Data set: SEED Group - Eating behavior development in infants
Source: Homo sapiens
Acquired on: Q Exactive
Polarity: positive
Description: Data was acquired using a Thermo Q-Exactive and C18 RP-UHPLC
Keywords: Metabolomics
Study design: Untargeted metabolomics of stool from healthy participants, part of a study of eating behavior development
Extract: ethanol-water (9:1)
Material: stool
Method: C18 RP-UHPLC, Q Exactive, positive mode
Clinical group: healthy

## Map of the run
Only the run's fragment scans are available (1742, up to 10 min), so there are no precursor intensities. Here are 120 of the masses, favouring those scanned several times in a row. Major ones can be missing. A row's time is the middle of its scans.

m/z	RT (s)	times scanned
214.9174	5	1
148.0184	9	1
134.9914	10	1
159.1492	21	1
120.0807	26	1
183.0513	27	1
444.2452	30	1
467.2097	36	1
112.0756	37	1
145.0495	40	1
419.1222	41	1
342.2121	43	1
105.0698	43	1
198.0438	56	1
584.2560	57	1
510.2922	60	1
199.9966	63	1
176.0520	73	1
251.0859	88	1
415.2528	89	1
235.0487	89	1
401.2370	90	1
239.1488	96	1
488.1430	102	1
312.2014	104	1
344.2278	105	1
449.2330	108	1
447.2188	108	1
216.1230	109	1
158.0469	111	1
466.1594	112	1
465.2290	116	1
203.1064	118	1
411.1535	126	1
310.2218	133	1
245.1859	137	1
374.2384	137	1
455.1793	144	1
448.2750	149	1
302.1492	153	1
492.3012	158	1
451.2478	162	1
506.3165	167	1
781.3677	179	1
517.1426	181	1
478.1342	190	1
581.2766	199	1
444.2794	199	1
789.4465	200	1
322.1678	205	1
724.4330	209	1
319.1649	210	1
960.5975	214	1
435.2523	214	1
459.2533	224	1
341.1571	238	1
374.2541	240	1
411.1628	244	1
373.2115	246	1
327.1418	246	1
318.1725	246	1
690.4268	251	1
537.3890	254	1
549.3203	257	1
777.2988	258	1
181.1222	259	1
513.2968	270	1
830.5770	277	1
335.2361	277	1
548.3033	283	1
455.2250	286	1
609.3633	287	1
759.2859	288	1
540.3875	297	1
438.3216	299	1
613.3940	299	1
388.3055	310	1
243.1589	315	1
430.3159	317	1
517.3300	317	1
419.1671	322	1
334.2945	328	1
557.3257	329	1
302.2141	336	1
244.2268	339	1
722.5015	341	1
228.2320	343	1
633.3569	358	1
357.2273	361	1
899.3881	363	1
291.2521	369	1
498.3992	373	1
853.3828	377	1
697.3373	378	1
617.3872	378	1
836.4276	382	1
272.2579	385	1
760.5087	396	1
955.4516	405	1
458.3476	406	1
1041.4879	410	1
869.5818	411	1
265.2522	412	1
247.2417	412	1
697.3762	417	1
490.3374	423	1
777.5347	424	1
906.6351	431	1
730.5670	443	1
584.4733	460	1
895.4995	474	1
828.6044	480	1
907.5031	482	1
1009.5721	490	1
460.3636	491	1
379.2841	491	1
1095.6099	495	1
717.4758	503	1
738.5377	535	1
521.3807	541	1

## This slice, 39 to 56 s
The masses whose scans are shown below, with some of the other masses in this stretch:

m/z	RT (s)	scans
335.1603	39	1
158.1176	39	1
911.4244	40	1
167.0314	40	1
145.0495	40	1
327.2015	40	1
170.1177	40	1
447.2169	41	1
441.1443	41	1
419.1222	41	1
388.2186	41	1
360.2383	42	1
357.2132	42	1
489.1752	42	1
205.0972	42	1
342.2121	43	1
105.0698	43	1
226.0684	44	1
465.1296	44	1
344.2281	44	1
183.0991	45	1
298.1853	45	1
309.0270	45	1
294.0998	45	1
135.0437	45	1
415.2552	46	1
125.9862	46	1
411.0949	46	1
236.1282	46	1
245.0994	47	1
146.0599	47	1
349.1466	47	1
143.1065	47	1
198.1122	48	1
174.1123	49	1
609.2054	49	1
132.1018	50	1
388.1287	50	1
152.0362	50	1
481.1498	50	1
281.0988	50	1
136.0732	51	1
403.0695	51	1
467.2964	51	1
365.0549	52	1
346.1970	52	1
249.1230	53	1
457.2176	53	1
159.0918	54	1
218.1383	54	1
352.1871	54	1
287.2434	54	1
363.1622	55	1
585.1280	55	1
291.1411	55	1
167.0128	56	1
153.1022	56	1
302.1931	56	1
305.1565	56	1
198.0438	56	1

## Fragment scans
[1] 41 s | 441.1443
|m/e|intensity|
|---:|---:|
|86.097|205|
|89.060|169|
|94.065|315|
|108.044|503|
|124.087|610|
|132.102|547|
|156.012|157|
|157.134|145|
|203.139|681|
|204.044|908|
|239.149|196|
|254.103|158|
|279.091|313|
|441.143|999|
[M+H]+ of C18H24N4O7S, probably Cc1cc(C)nc(NS(=O)(=O)c2ccc(NC3OC(CO)C(O)C(O)C3O)cc2)n1. Estimated probability 0.75.
Annotated peaks:
86.097 C5H12N+
89.060 C4H9O2+
94.065 C6H8N+
108.044 C6H6NO+
124.087 C6H10N3+ (piece *Nc1nc(C)cc(C)n1)
132.102 C6H14NO2+
156.012 C6H6NO2S+
157.134 C8H17N2O+
203.139 C9H19N2O3+
254.103 C12H16NO5+ (piece *c1ccc(NC2OC(CO)C(O)C(O)C2O)cc1)
279.091 C12H15N4O2S+ (piece *Nc1ccc(S(=O)(=O)Nc2nc(C)cc(C)n2)cc1)
441.143 C18H25N4O7S+ precursor
Ranked candidates for C18H24N4O7S [M+H]+:
Cc1cc(C)nc(NS(=O)(=O)c2ccc(NC3OC(CO)C(O)C(O)C3O)cc2)n1, p=0.75
something else, p=0.25

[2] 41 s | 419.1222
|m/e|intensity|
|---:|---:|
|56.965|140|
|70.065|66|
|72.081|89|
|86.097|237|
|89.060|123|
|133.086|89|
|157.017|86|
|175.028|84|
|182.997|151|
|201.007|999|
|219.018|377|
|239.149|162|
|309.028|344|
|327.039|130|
By mass alone: 89.060 C4H9O2+, 86.097 C5H12N+, 72.081 C4H10N+, 70.065 C4H8N+.

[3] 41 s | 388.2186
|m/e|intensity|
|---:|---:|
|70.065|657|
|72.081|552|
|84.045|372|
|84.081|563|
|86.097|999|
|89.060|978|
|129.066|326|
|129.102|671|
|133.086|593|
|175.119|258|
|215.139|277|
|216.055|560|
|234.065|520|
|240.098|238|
Tentative composition C16H30N5O6+. Estimated probability 0.63.
Annotated peaks:
70.065 C4H8N+
72.081 C4H10N+
84.045 C4H6NO+
84.081 C5H10N+
86.097 C5H12N+
89.060 C4H9O2+
129.066 C5H9N2O2+
129.102 C6H13N2O+
175.119 C6H15N4O2+
215.139 C10H19N2O3+
240.098 C10H14N3O4+

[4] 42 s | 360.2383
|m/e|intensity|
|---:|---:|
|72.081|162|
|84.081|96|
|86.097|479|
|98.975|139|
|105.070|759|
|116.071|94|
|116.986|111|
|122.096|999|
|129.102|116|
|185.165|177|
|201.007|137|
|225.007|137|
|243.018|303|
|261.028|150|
By mass alone: 129.102 C6H13N2O+, 122.096 C8H12N+, 116.071 C5H10NO2+, 105.070 C8H9+, 86.097 C5H12N+, 84.081 C5H10N+, 72.081 C4H10N+. Ranked ion formulas (unconfirmed): C18H34NO6+, score 0.24.

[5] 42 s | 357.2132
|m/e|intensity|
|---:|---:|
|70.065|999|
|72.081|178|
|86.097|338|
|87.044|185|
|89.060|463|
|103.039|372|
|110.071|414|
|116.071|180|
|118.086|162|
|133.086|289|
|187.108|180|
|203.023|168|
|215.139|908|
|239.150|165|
Tentative composition C16H29N4O5+. Estimated probability 0.83.
Annotated peaks:
70.065 C4H8N+
72.081 C4H10N+
86.097 C5H12N+
87.044 C4H7O2+
89.060 C4H9O2+
103.039 C4H7O3+
110.071 C5H8N3+
116.071 C5H10NO2+
118.086 C5H12NO2+
187.108 C8H15N2O3+
215.139 C10H19N2O3+
239.150 C11H19N4O2+
Ranked candidates for C16H28N4O5 [M+H]+:
CC(N)C(=O)NC(C)C(=O)N1CCCC1C(=O)NC(C(=O)O)C(C)C, p=0.14
Leu-Gln-Pro, CC(C)CC(N)C(=O)NC(CCC(N)=O)C(=O)N1CCCC1C(=O)O, p=0.06
something else, p=0.80

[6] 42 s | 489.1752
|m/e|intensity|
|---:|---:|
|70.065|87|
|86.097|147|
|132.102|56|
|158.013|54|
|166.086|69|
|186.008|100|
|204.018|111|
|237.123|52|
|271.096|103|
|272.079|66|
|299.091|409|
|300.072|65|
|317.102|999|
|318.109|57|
By mass alone: 132.102 C6H14NO2+, 86.097 C5H12N+, 70.065 C4H8N+.

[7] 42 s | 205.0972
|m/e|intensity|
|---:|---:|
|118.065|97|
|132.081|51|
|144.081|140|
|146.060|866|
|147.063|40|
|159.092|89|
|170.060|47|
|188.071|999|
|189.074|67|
C11H12N2O2, seen as [M+H]+. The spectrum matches Tryptophan, [nH]1cc(CC(N)C(=O)O)c2ccccc12 (MSI level 2). Ambiguous: O=C(O)CNCc1c[nH]c2ccccc12 fits too.
Annotated peaks:
118.065 C8H8N+ (loss of C3H5NO2)
132.081 C9H10N+ (loss of C2H3NO2)
144.081 C10H10N+ (loss of CH3NO2)
146.060 C9H8NO+ (loss of C2H5NO)
159.092 C10H11N2+ (loss of CH2O2)
170.060 C11H8NO+ (loss of H2O + NH3)
188.071 C11H10NO2+ (loss of NH3)

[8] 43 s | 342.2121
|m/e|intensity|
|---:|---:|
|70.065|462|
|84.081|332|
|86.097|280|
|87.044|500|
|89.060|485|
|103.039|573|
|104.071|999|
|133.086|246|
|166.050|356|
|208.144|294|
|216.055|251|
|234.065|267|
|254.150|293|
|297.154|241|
Tentative composition C14H32NO8+. A better scan would help confirm this. Estimated probability 0.75.
Annotated peaks:
87.044 C4H7O2+
89.060 C4H9O2+
103.039 C4H7O3+
166.050 C8H8NO3+
297.154 C12H25O8+ (loss of C2H7N)

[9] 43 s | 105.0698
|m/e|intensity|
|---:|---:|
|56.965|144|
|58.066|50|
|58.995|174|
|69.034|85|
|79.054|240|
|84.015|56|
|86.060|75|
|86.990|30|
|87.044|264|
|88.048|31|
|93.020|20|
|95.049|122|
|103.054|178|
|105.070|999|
The ion is C8H9+. A better scan would help confirm this.

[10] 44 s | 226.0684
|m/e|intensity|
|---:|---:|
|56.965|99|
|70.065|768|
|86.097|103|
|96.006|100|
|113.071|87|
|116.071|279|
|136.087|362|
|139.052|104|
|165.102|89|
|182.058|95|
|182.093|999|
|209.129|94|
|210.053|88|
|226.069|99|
Tentative composition C8H13NNaO5+. Another ion of the same compound would help confirm this. Estimated probability 0.79.
Annotated peaks:
70.065 C4H8N+
86.097 C5H12N+
96.006 C2H3NNaO2+
116.071 C5H10NO2+
226.069 C8H13NNaO5+ precursor

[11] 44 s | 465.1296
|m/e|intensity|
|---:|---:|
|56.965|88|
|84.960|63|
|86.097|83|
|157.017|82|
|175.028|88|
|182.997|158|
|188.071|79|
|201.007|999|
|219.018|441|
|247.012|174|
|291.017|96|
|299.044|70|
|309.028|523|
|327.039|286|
By mass alone: 86.097 C5H12N+. Ranked ion formulas (unconfirmed): C19H26N2NaO8S+, score 0.20.

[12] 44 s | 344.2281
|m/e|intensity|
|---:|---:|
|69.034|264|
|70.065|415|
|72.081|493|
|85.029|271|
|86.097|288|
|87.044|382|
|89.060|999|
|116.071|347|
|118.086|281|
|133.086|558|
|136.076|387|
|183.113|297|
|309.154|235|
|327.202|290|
Tentative composition C14H34NO8+. A better scan would help confirm this. Estimated probability 0.86.
Annotated peaks:
69.034 C4H5O+
85.029 C4H5O2+
87.044 C4H7O2+
89.060 C4H9O2+
327.202 C14H31O8+ (loss of NH3)

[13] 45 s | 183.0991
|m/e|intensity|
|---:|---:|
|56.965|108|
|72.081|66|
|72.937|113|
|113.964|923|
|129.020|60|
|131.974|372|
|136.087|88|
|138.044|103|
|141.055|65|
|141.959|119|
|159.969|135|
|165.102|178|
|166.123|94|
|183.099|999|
Reads as inorganic or metal-containing ion. A better scan would help confirm this. Estimated probability 0.78.

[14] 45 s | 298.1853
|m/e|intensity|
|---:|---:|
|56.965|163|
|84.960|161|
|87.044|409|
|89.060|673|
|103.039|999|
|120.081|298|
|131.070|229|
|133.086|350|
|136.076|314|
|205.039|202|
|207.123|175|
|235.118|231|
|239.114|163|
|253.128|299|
Tentative composition C12H28NO7+. Estimated probability 0.81.
Annotated peaks:
87.044 C4H7O2+
89.060 C4H9O2+
103.039 C4H7O3+
131.070 C6H11O3+
207.123 C9H19O5+ (loss of C3H9NO2)
235.118 C10H19O6+
253.128 C10H21O7+ (loss of C2H7N)

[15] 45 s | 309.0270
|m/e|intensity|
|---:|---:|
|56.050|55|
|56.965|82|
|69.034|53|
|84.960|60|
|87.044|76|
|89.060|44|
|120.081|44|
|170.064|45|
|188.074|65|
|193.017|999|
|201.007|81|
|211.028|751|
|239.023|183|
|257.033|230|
Reads as metal adduct ion. Estimated probability 0.52.

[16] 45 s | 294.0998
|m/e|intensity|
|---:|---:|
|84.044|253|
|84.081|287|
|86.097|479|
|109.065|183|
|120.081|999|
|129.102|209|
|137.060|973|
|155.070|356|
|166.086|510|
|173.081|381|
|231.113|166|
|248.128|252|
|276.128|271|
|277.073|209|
Losses from the precursor: NH3 to 277.073. By mass alone: 155.070 C8H11O3+, 129.102 C6H13N2O+, 120.081 C8H10N+, 109.065 C7H9O+, 86.097 C5H12N+, 84.081 C5H10N+, 84.044 C4H6NO+. Ranked ion formulas (unconfirmed): C11H20NO6S+, score 0.24.

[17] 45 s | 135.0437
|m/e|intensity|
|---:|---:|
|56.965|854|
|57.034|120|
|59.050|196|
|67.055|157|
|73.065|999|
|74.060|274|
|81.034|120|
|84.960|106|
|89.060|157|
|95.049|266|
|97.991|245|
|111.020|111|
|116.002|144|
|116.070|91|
Tentative composition C8H7O2+. A better scan would help confirm this. Much of the strong signal is not assigned to this ion.

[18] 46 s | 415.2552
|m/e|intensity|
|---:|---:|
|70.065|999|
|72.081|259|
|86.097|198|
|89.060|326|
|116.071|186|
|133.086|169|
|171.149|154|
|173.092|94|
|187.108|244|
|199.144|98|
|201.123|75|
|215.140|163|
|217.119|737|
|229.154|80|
Ion C19H35N4O6+, likely [M+H]+ of C19H34N4O6; structure open. Estimated probability 0.98.
Annotated peaks:
70.065 C4H8N+
72.081 C4H10N+
86.097 C5H12N+
89.060 C4H9O2+
116.071 C5H10NO2+
171.149 C9H19N2O+
173.092 C7H13N2O3+
187.108 C8H15N2O3+
199.144 C10H19N2O2+
201.123 C9H17N2O3+
215.140 C10H19N2O3+
217.119 C9H17N2O4+
229.154 C11H21N2O3+

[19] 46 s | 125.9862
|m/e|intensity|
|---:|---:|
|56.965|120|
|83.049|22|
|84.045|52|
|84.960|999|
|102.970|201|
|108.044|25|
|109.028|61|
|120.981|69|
Probably not a sample metabolite as such: calcium adduct ion, CaC3H4NO2+. Estimated probability 0.65.

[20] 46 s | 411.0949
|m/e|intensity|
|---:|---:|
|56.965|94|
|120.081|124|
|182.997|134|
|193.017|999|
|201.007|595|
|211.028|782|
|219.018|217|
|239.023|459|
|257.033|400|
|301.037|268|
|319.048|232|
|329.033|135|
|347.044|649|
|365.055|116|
By mass alone: 120.081 C8H10N+.

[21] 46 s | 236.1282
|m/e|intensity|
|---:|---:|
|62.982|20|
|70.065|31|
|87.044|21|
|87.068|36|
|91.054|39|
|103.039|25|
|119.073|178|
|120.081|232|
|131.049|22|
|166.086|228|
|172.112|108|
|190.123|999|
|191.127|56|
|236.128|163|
Ion C13H18NO3+, likely [M+H]+ of C13H17NO3; structure open. Estimated probability 0.98.
Annotated peaks:
119.073 C8H9N+•
120.081 C8H10N+
166.086 C9H12NO2+ (loss of C4H6O)
172.112 C12H14N+ (loss of CH2O2 + H2O)
190.123 C12H16NO+ (loss of CH2O2)
236.128 C13H18NO3+ precursor
Ranked candidates for C13H17NO3 [M+H]+:
CC(=O)C(C)NC(Cc1ccccc1)C(=O)O (in silico), p=0.19
something else, p=0.81

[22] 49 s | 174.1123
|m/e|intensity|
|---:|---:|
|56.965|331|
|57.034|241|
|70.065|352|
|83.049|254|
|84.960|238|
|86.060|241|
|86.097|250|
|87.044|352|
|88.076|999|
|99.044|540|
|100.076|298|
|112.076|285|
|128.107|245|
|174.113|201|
Ion C8H16NO3+, likely [M+H]+ of C8H15NO3; structure open. Estimated probability 0.79.
Annotated peaks:
57.034 C3H5O+
70.065 C4H8N+
83.049 C5H7O+ (loss of C3H9NO2)
86.060 C4H8NO+ (loss of C4H8O2)
86.097 C5H12N+ (loss of C3H4O3)
87.044 C4H7O2+ (loss of C4H9NO)
88.076 C4H10NO+ (loss of C4H6O2)
99.044 C5H7O2+ (loss of C3H9NO)
100.076 C5H10NO+ (loss of C3H6O2)
112.076 C6H10NO+ (loss of C2H6O2)
128.107 C7H14NO+ (loss of CH2O2)
174.113 C8H16NO3+ precursor

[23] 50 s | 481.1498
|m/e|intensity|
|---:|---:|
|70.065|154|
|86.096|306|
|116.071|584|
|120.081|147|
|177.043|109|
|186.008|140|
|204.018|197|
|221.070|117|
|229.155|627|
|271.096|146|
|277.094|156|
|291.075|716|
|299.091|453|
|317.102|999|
By mass alone: 120.081 C8H10N+, 116.071 C5H10NO2+, 86.096 C5H12N+, 70.065 C4H8N+.

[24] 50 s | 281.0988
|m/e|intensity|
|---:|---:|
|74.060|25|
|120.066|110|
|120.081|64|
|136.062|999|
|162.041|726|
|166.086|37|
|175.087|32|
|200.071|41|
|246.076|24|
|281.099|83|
Ion C10H13N6O4+, likely [M+H]+ of C10H12N6O4; structure open. Estimated probability 1.00.
Annotated peaks:
120.066 C4H10NO3+
136.062 C5H6N5+
162.041 C6H4N5O+
281.099 C10H13N6O4+ precursor
Ranked candidates for C10H12N6O4 [M+H]+:
3-hydroxy-2-(7H-purin-6-ylcarbamoylamino)butanoic acid, CC(O)C(NC(=O)Nc1ncnc2nc[nH]c12)C(=O)O, p=0.47
something else, p=0.53

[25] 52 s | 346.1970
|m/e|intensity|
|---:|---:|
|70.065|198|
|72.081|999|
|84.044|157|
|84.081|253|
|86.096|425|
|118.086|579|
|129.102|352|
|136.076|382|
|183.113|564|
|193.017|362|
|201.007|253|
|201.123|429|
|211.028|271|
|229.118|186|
Ion C15H28N3O6+, likely [M+H]+ of C15H27N3O6; structure open. Estimated probability 0.95.
Annotated peaks:
70.065 C4H8N+
72.081 C4H10N+
84.044 C4H6NO+
84.081 C5H10N+
86.096 C5H12N+
118.086 C5H12NO2+
129.102 C6H13N2O+
136.076 C8H10NO+
183.113 C9H15N2O2+
201.123 C9H17N2O3+
229.118 C10H17N2O4+
Ranked candidates for C15H27N3O6 [M+H]+:
Glu-Val-Val, CC(C)C(NC(=O)C(NC(=O)C(N)CCC(=O)O)C(C)C)C(=O)O, p=0.48
Leu-Asp-Val, CC(C)CC(N)C(=O)NC(CC(=O)O)C(=O)NC(C(=O)O)C(C)C, p=0.05
Asp-Leu-Val, CC(C)CC(NC(=O)C(N)CC(=O)O)C(=O)NC(C(=O)O)C(C)C, p=0.05
something else, p=0.42

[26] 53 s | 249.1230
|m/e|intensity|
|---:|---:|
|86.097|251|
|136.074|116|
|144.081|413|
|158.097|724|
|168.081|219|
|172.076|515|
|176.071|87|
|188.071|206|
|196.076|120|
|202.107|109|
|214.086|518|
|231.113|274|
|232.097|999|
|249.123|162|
The ion is C13H17N2O3+. Estimated probability 0.94.
Annotated peaks:
86.097 C5H12N+
144.081 C10H10N+
158.097 C11H12N+ (loss of C2H5NO3)
168.081 C12H10N+
172.076 C11H10NO+ (loss of C2H7NO2)
176.071 C10H10NO2+ (loss of C3H7NO)
188.071 C11H10NO2+ (loss of C2H7NO)
196.076 C13H10NO+ (loss of 2 H2O + NH3)
214.086 C13H12NO2+ (loss of H2O + NH3)
231.113 C13H15N2O2+ (loss of H2O)
232.097 C13H14NO3+ (loss of NH3)
249.123 C13H17N2O3+ precursor
Ranked candidates for C13H16N2O3 [M+H]+:
2-amino-3-[2-(2-hydroxyethyl)-1H-indol-3-yl]propanoic acid, NC(Cc1c(CCO)[nH]c2ccccc12)C(=O)O, p=0.20
something else, p=0.80

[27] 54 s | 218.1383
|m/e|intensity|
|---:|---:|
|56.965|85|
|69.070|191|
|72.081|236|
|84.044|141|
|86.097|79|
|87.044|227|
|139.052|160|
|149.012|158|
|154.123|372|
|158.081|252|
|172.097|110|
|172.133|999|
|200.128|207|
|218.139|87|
The ion is C10H20NO4+. Estimated probability 1.00. Likely class: Carboxylic acids and derivatives.
Annotated peaks:
69.070 C5H9+
72.081 C4H10N+
84.044 C4H6NO+
86.097 C5H12N+
87.044 C4H7O2+
154.123 C9H16NO+ (loss of CH2O2 + H2O)
158.081 C7H12NO3+ (loss of C3H8O)
172.097 C8H14NO3+ (loss of C2H6O)
172.133 C9H18NO2+ (loss of CH2O2)
200.128 C10H18NO3+ (loss of H2O)
218.139 C10H20NO4+ precursor

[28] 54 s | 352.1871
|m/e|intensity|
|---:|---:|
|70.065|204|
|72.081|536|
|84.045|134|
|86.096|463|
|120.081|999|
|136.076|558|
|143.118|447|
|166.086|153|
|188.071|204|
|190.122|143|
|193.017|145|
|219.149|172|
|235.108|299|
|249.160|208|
Ion C17H26N3O5+, likely [M+H]+ of C17H25N3O5; structure open. Estimated probability 0.94.
Annotated peaks:
70.065 C4H8N+
72.081 C4H10N+
84.045 C4H6NO+
86.096 C5H12N+
120.081 C8H10N+
136.076 C8H10NO+
143.118 C7H15N2O+
166.086 C9H12NO2+
188.071 C11H10NO2+
190.122 C12H16NO+
219.149 C13H19N2O+
235.108 C12H15N2O3+
249.160 C14H21N2O2+
Ranked candidates for C17H25N3O5 [M+H]+:
Val-Ala-Tyr, CC(NC(=O)C(N)C(C)C)C(=O)NC(Cc1ccc(O)cc1)C(=O)O, p=0.16
something else, p=0.84

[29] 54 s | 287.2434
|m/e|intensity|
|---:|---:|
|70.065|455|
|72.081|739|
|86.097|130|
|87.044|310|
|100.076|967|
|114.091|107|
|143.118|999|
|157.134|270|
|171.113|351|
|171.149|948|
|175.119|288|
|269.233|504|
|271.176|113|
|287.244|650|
Ion C14H31N4O2+, likely [M+H]+ of C14H30N4O2; structure open. Estimated probability 0.92.
Annotated peaks:
70.065 C4H8N+
72.081 C4H10N+
86.097 C5H12N+
87.044 C4H7O2+
100.076 C5H10NO+
114.091 C6H12NO+
143.118 C7H15N2O+
157.134 C8H17N2O+
171.113 C8H15N2O2+
171.149 C9H19N2O+
175.119 C6H15N4O2+
269.233 C14H29N4O+ (loss of H2O)
287.244 C14H31N4O2+ precursor
Ranked candidates for C14H30N4O2 [M+H]+:
N1,N12-Diacetylspermine, CC(=O)NCCCNCCCCNCCCNC(C)=O, p=0.41
CC(=O)N(CCCN)CCCCN(CCCN)C(C)=O, p=0.04
something else, p=0.55

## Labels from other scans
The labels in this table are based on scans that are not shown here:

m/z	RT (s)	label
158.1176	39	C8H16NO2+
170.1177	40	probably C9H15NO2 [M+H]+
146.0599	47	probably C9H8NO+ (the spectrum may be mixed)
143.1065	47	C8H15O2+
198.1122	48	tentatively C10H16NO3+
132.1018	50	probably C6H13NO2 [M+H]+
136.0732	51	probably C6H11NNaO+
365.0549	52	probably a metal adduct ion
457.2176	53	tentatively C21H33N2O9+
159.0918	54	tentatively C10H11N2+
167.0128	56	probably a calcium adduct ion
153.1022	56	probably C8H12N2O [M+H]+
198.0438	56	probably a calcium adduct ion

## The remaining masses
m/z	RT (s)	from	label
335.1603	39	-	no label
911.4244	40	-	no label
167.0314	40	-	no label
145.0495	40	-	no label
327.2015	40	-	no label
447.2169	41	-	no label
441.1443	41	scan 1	likely Cc1cc(C)nc(NS(=O)(=O)c2ccc(NC3OC(CO)C(O)C(O)C3O)cc2)n1, C18H24N4O7S [M+H]+
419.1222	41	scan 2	no label
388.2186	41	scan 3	tentatively C16H30N5O6+
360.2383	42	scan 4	no label
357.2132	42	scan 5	tentatively C16H29N4O5+
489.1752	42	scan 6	no label
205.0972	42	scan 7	putatively Tryptophan or an isomer, C11H12N2O2 [M+H]+
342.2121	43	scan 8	tentatively C14H32NO8+
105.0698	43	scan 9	probably C8H9+
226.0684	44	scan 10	tentatively C8H13NNaO5+
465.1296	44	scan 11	no label
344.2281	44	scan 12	tentatively C14H34NO8+
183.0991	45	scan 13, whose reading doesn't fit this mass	no label
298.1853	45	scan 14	tentatively C12H28NO7+
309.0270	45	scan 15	probably a metal adduct ion
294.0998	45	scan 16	no label
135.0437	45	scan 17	tentatively C8H7O2+ (the spectrum may be mixed)
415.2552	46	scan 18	probably C19H34N4O6 [M+H]+
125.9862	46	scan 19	probably a calcium adduct ion
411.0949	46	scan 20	no label
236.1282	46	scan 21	probably C13H17NO3 [M+H]+
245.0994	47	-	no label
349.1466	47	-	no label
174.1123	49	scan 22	probably C8H15NO3 [M+H]+
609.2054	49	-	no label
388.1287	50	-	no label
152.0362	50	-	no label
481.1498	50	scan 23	no label
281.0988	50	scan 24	probably C10H12N6O4 [M+H]+
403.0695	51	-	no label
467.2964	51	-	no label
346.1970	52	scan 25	probably C15H27N3O6 [M+H]+
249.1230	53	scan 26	C13H17N2O3+
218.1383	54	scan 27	C10H20NO4+
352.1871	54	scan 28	probably C17H25N3O5 [M+H]+
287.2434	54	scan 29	probably C14H30N4O2 [M+H]+
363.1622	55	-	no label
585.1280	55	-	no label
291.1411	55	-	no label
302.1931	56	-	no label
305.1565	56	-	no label